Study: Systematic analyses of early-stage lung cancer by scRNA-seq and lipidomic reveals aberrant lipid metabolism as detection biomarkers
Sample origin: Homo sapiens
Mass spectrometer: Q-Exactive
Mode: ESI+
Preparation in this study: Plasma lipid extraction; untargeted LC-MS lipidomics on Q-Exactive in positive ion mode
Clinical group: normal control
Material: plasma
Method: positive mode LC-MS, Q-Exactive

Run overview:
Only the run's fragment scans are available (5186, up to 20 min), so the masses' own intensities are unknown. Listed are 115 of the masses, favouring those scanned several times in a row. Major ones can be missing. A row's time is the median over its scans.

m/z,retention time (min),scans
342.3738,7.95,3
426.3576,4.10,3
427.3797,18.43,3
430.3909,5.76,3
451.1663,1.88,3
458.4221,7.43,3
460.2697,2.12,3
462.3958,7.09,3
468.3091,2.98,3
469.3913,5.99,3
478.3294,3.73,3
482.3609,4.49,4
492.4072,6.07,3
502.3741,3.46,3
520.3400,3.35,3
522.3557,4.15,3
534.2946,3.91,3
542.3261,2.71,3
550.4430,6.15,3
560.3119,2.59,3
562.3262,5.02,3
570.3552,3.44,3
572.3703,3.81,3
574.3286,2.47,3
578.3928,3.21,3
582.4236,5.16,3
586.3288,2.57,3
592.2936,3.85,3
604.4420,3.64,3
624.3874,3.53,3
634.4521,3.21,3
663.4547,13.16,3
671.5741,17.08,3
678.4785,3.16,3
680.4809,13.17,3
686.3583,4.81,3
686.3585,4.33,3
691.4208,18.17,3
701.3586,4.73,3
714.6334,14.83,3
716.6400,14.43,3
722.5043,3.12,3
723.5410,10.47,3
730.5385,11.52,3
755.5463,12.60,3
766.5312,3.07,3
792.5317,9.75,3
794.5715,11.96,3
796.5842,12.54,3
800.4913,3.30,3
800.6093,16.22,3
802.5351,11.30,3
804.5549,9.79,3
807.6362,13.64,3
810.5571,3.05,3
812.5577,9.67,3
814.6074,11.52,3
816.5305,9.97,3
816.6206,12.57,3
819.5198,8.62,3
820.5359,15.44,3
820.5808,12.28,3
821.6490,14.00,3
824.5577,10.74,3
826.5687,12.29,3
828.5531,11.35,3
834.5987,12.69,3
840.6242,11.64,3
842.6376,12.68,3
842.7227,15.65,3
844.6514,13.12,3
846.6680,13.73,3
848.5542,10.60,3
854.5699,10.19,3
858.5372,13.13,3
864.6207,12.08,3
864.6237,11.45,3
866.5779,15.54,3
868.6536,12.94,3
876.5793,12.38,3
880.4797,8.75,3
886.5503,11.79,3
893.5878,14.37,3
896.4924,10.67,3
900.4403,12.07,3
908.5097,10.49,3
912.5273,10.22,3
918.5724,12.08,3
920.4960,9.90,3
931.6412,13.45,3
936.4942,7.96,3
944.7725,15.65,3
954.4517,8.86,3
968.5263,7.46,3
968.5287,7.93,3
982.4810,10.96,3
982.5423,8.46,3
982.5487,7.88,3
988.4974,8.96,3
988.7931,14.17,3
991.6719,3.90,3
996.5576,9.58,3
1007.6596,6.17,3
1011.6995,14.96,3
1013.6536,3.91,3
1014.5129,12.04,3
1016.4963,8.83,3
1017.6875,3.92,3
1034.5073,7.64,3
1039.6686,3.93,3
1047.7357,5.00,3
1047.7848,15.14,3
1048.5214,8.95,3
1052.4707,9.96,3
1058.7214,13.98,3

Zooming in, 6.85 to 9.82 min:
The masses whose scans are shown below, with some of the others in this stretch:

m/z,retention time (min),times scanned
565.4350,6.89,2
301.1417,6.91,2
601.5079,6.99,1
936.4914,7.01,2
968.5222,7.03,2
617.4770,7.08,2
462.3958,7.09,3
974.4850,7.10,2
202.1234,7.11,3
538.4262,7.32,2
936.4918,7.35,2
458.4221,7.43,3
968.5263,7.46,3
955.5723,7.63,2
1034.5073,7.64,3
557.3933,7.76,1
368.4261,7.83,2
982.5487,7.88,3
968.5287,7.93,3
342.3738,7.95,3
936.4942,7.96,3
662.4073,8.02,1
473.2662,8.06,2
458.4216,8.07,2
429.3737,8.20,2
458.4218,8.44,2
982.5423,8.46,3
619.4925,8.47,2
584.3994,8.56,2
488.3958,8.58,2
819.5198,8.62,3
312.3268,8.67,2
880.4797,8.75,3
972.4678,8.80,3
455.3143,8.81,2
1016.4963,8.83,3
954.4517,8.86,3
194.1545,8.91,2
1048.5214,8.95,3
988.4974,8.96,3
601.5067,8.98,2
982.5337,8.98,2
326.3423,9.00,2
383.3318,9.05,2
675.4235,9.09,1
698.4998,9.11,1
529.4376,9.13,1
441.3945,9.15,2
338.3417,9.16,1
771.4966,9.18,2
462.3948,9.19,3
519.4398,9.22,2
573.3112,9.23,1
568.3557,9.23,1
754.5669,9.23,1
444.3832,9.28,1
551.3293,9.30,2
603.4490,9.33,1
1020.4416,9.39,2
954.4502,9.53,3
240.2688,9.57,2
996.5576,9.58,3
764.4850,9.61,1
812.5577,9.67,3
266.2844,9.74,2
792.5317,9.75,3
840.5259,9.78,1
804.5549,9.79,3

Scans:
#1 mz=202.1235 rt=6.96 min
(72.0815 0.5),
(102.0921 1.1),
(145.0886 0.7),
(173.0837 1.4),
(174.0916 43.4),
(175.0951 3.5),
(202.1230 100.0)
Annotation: Tentatively 6-ethoxy-2,4-dimethylquinoline, CCOc1ccc2nc(C)cc(C)c2c1 (C13H15NO, [M+H]+). (p = 0.66).
Structure candidates for C13H15NO [M+H]+, most likely first: 0.66 6-ethoxy-2,4-dimethylquinoline, CCOc1ccc2nc(C)cc(C)c2c1; 0.34 not listed
Peak assignments: 174.0916 C11H12NO+ (loss of C2H4); 202.1230 C13H16NO+ precursor

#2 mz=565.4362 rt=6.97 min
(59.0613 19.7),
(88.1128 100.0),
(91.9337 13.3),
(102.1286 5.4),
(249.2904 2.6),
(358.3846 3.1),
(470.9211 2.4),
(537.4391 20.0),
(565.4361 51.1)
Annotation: Fragments with one fitting formula: 102.1286 C6H16N+, 88.1128 C5H14N+, 59.0613 C2H7N2+. Formula: undetermined. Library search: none.

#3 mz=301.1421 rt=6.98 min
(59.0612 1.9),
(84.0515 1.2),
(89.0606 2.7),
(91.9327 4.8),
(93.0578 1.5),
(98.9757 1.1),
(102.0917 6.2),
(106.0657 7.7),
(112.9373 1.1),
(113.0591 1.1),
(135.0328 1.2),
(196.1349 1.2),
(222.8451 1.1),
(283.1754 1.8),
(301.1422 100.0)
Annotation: Fragments with one fitting formula: 106.0657 C7H8N+, 89.0606 C4H9O2+, 59.0612 C2H7N2+. Formula: undetermined. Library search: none.

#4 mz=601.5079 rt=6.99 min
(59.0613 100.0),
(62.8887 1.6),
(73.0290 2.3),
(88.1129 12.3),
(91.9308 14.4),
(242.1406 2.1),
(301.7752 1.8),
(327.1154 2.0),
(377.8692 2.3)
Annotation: Fragments with one fitting formula: 88.1129 C5H14N+, 59.0613 C2H7N2+. Tentative formulas, best first: C34H70N2O4P+ 0.12. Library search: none.

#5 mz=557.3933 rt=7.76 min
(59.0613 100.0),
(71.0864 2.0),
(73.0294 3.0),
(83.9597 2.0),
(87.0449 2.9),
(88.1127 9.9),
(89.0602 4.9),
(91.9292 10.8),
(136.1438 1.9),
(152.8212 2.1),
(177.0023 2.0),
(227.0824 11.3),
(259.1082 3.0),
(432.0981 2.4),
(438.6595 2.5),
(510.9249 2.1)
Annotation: Fragments with one fitting formula: 88.1127 C5H14N+, 59.0613 C2H7N2+. Tentative formulas, best first: C33H53N2O5+ 0.12. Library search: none.

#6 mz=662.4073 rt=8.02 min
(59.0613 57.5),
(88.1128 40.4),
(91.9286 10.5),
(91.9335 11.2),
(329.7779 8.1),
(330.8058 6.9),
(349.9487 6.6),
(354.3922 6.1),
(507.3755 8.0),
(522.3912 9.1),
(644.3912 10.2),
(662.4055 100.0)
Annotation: Fragments with one fitting formula: 88.1128 C5H14N+, 59.0613 C2H7N2+. Formula: undetermined. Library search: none.

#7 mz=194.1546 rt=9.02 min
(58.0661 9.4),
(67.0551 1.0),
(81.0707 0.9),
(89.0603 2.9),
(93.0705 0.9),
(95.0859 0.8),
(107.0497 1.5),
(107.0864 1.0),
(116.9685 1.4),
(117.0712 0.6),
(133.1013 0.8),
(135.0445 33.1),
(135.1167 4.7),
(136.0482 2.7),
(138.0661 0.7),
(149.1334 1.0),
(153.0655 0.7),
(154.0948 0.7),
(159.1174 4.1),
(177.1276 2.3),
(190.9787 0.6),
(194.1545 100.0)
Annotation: Ion C12H20NO+, likely [M+H]+ of C12H19NO; structure open.

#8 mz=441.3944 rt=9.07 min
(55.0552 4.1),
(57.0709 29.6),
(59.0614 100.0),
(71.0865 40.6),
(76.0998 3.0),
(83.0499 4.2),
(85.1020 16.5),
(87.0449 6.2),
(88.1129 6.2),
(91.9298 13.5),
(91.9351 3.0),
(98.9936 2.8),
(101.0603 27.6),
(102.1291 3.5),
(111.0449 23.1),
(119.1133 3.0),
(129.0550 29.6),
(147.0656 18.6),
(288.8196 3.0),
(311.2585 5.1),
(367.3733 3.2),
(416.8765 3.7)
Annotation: Ion C27H53O4+, likely [M+H]+ of C27H52O4; structure open. (p = 0.89).
Structure candidates for C27H52O4 [M+H]+, most likely first: 0.14 CCCCCCCCCCCCCOC(=O)CCCCC(=O)OCCCCCCCC (in silico); 0.86 not listed
Peak assignments: 55.0552 C4H7+; 57.0709 C4H9+; 71.0865 C5H11+; 83.0499 C5H7O+; 85.1020 C6H13+; 87.0449 C4H7O2+; 101.0603 C5H9O2+; 111.0449 C6H7O2+; 129.0550 C6H9O3+; 147.0656 C6H11O4+; 311.2585 C19H35O3+ (loss of C8H18O)

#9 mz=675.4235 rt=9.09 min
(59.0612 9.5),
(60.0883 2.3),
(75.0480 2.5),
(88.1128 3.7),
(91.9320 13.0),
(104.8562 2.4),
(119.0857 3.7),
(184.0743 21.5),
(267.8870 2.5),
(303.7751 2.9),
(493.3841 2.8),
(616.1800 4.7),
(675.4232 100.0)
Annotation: Fragments with one fitting formula: 88.1128 C5H14N+, 59.0612 C2H7N2+. Formula: undetermined. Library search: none.

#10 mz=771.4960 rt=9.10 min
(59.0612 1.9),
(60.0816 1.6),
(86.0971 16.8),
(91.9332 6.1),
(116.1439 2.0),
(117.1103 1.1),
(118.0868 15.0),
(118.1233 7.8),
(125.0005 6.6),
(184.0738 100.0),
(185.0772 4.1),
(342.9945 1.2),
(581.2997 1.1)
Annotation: Fragments with one fitting formula: 118.1233 C6H16NO+, 118.0868 C5H12NO2+, 86.0971 C5H12N+. Formula: undetermined. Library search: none.

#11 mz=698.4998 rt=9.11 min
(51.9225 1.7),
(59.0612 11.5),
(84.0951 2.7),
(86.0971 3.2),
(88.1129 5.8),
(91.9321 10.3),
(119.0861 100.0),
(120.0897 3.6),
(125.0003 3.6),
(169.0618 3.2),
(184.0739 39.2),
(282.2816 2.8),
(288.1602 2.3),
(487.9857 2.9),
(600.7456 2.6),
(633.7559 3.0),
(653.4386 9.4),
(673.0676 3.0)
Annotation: Fragments with one fitting formula: 119.0861 C9H11+, 88.1129 C5H14N+, 59.0612 C2H7N2+. Formula: undetermined. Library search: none.

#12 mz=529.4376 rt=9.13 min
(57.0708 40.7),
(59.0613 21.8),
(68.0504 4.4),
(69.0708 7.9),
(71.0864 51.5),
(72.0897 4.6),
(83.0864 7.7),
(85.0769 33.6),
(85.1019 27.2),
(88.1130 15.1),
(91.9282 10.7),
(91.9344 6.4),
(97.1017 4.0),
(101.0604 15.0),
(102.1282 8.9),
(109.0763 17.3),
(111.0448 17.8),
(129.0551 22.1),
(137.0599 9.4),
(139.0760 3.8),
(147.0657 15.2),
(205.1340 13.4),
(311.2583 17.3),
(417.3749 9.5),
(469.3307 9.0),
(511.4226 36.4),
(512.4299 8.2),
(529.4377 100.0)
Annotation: Fragments with one fitting formula: 102.1282 C6H16N+, 97.1017 C7H13+, 88.1130 C5H14N+, 85.1019 C6H13+, 85.0769 C4H9N2+, 83.0864 C6H11+, 71.0864 C5H11+, 69.0708 C5H9+, 68.0504 C4H6N+, 59.0613 C2H7N2+, 57.0708 C4H9+. Formula: undetermined. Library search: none.

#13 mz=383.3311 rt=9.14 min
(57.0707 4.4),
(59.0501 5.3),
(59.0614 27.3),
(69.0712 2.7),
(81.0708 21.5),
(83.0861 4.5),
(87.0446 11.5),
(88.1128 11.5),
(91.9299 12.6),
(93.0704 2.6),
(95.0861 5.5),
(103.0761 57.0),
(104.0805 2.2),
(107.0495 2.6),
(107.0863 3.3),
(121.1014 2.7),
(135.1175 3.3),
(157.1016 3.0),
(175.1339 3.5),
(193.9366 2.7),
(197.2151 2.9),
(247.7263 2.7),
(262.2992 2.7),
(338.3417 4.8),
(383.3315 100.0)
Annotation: Ion formula C27H43O+; adduct and structure open. A better scan would help confirm this.

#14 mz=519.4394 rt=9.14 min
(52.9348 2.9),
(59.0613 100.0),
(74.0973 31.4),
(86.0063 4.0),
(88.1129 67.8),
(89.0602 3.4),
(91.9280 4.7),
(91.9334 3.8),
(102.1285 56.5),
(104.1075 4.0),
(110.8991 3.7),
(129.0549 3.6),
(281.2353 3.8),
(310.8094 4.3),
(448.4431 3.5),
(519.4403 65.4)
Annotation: Ion formula C31H60NaO4+; adduct and structure open. This ion alone may not settle the call. Some main peaks are unassigned, so the spectrum may be mixed.

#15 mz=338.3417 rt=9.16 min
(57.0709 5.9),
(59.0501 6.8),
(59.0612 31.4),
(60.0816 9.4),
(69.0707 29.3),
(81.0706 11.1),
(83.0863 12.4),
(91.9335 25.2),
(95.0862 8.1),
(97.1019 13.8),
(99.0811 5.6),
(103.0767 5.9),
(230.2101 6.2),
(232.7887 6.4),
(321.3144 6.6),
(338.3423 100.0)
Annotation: Ion C22H44NO+, likely [M+H]+ of C22H43NO; structure open. (p = 0.77).
Peak assignments: 57.0709 C4H9+; 59.0501 C3H7O+; 60.0816 C3H10N+; 69.0707 C5H9+; 81.0706 C6H9+; 83.0863 C6H11+; 95.0862 C7H11+; 97.1019 C7H13+; 99.0811 C6H11O+; 338.3423 C22H44NO+ precursor

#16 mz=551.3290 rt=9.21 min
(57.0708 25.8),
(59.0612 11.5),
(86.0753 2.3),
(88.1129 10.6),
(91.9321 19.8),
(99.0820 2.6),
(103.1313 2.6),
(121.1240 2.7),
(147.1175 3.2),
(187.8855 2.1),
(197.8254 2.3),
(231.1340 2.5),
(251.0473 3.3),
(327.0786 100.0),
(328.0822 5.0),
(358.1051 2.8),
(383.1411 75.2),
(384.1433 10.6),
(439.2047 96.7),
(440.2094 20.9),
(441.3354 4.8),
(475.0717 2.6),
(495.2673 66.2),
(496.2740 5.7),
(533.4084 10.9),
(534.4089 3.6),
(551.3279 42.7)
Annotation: Tentatively bis(2,4-ditert-butylphenyl) phenyl phosphate, CC(C)(C)c1ccc(OP(=O)(Oc2ccccc2)Oc2ccc(C(C)(C)C)cc2C(C)(C)C)c(C(C)(C)C)c1 (C34H47O4P, [M+H]+). (p = 0.68). Likely class: Organic phosphoric acids and derivatives.
Structure candidates for C34H47O4P [M+H]+, most likely first: 0.68 bis(2,4-ditert-butylphenyl) phenyl phosphate, CC(C)(C)c1ccc(OP(=O)(Oc2ccccc2)Oc2ccc(C(C)(C)C)cc2C(C)(C)C)c(C(C)(C)C)c1; 0.32 not listed
Peak assignments: 57.0708 C4H9+; 327.0786 C18H16O4P+; 383.1411 C22H24O4P+ (loss of C12H24); 439.2047 C26H32O4P+ (loss of C8H16); 495.2673 C30H40O4P+ (loss of C4H8); 551.3279 C34H48O4P+ precursor

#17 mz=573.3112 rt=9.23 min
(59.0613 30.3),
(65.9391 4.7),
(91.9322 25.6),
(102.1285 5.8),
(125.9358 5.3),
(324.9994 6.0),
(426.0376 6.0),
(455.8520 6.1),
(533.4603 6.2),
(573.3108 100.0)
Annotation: Elutes with scan 16, and the two masses fit one molecule, C34H47O4P, as [M+H]+ there and [M+Na]+ here. The ion is then C34H47NaO4P+.

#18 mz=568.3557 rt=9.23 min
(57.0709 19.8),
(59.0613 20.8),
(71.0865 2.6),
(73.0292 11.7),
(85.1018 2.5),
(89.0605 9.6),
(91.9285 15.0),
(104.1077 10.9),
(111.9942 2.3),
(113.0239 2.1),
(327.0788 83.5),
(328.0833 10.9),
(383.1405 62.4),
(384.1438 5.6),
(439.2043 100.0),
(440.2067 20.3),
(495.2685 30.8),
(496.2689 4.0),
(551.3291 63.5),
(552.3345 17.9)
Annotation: Comes out with scan 16, and together they fit one molecule, C34H47O4P, as [M+H]+ there and [M+NH4]+ here. So this ion is probably C34H51NO4P+.
Structure candidates for C34H47O4P [M+NH4]+, most likely first: 0.44 bis(2,4-ditert-butylphenyl) phenyl phosphate, CC(C)(C)c1ccc(OP(=O)(Oc2ccccc2)Oc2ccc(C(C)(C)C)cc2C(C)(C)C)c(C(C)(C)C)c1; 0.04 CC(C)(C)c1ccc(OP(=O)(Oc2ccc(C(C)(C)C)cc2)Oc2ccc(C(C)(C)C)cc2C(C)(C)C)cc1 (in silico); 0.52 not listed
Peak assignments: 57.0709 C4H9+; 327.0788 C18H16O4P+; 383.1405 C22H24O4P+ (loss of C12H27N); 439.2043 C26H32O4P+ (loss of C8H19N); 495.2685 C30H40O4P+ (loss of C4H11N); 551.3291 C34H48O4P+ (loss of NH3)

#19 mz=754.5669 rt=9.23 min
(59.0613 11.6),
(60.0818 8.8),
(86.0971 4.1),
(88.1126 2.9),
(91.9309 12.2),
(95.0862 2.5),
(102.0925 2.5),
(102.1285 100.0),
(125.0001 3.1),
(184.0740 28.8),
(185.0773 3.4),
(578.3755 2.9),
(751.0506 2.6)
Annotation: Fragments with one fitting formula: 102.1285 C6H16N+, 60.0818 C3H10N+, 59.0613 C2H7N2+. Formula: undetermined. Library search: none.

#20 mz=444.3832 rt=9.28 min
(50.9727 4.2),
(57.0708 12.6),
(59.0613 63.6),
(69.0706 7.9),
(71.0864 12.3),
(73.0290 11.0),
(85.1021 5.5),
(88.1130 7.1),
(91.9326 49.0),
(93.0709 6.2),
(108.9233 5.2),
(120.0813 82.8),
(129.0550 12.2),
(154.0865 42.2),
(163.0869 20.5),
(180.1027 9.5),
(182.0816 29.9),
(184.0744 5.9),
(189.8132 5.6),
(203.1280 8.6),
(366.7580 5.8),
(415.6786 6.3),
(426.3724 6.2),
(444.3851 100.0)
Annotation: Tentative composition C29H50NO2+. This ion alone may not settle the call.

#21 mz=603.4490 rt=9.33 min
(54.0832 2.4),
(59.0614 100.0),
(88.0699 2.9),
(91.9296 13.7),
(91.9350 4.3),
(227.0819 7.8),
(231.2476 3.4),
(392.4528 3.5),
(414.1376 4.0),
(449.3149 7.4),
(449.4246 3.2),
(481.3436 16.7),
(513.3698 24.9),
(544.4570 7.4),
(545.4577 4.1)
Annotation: Fragments with one fitting formula: 59.0614 C2H7N2+. Tentative formulas, best first: C32H64N2O6P+ 0.08. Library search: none.

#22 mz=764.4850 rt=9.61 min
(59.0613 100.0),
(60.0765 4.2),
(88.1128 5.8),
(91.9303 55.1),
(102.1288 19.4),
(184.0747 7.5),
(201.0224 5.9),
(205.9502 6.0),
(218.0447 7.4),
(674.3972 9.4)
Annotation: Fragments with one fitting formula: 102.1288 C6H16N+, 88.1128 C5H14N+, 59.0613 C2H7N2+. Formula: undetermined. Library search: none.

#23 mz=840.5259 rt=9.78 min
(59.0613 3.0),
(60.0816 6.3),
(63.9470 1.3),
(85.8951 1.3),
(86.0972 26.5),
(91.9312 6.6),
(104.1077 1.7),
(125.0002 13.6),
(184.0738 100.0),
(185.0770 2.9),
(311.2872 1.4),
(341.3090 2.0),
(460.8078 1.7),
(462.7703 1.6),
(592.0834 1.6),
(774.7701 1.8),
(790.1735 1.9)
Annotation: Fragments with one fitting formula: 86.0972 C5H12N+, 60.0816 C3H10N+. Formula: undetermined. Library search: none.

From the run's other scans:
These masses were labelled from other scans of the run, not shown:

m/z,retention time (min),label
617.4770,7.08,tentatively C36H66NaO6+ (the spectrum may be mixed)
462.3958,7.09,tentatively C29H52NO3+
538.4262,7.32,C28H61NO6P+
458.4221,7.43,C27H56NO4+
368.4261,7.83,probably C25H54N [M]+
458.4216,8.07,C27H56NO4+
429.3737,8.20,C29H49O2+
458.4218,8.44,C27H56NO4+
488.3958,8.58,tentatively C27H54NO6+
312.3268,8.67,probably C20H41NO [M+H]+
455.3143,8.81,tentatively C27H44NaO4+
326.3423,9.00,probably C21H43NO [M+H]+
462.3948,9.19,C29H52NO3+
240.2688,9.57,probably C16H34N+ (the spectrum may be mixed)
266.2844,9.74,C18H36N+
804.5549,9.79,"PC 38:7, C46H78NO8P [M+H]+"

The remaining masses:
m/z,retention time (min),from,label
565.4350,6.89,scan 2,unknown
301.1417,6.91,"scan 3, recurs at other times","unknown (perhaps background, or a peak's tail)"
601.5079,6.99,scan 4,unknown
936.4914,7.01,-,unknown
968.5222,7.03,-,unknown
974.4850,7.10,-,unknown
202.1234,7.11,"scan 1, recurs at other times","tentatively 6-ethoxy-2,4-dimethylquinoline, C13H15NO [M+H]+ (perhaps background, or a peak's tail)"
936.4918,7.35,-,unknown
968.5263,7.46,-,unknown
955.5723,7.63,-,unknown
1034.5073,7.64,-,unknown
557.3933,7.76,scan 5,unknown
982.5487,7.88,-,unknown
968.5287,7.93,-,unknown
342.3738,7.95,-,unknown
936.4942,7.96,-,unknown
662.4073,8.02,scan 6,unknown
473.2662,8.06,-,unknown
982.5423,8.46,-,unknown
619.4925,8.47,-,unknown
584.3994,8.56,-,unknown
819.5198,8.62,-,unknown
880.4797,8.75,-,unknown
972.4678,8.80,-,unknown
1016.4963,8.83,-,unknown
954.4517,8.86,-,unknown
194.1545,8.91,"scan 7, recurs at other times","probably C12H19NO [M+H]+ (perhaps background, or a peak's tail)"
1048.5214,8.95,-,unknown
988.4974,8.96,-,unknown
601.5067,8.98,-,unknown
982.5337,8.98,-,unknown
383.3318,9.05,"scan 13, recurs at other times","probably C27H43O+ (perhaps background, or a peak's tail)"
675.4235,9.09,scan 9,unknown
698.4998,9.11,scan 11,unknown
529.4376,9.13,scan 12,unknown
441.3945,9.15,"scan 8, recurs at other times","probably C27H52O4 [M+H]+ (perhaps background, or a peak's tail)"
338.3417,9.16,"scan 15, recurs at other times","probably C22H43NO [M+H]+ (perhaps background, or a peak's tail)"
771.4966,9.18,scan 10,unknown
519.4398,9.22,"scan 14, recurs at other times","probably C31H60NaO4+ (the spectrum may be mixed) (perhaps background, or a peak's tail)"
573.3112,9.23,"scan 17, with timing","probably [M+Na]+ of the molecule that gives 551.3293 (tentatively bis(2,4-ditert-butylphenyl) phenyl phosphate), usually a lab contaminant"
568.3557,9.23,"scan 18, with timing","probably [M+NH4]+ of the molecule that gives 551.3293 (tentatively bis(2,4-ditert-butylphenyl) phenyl phosphate), usually a lab contaminant"
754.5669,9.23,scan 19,unknown
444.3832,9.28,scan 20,tentatively C29H50NO2+
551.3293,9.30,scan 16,"tentatively bis(2,4-ditert-butylphenyl) phenyl phosphate, C34H47O4P [M+H]+, usually a lab contaminant"
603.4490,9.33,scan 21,unknown
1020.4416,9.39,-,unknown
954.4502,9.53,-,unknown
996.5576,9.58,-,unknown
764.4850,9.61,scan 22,unknown
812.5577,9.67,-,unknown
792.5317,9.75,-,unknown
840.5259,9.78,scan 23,unknown

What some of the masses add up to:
- At 9.30 min, 3 masses probably come from one molecule, tentatively bis(2,4-ditert-butylphenyl) phenyl phosphate (C34H47O4P), usually a lab contaminant: 551.3293 [M+H]+, 573.3112 [M+Na]+ and 568.3557 [M+NH4]+.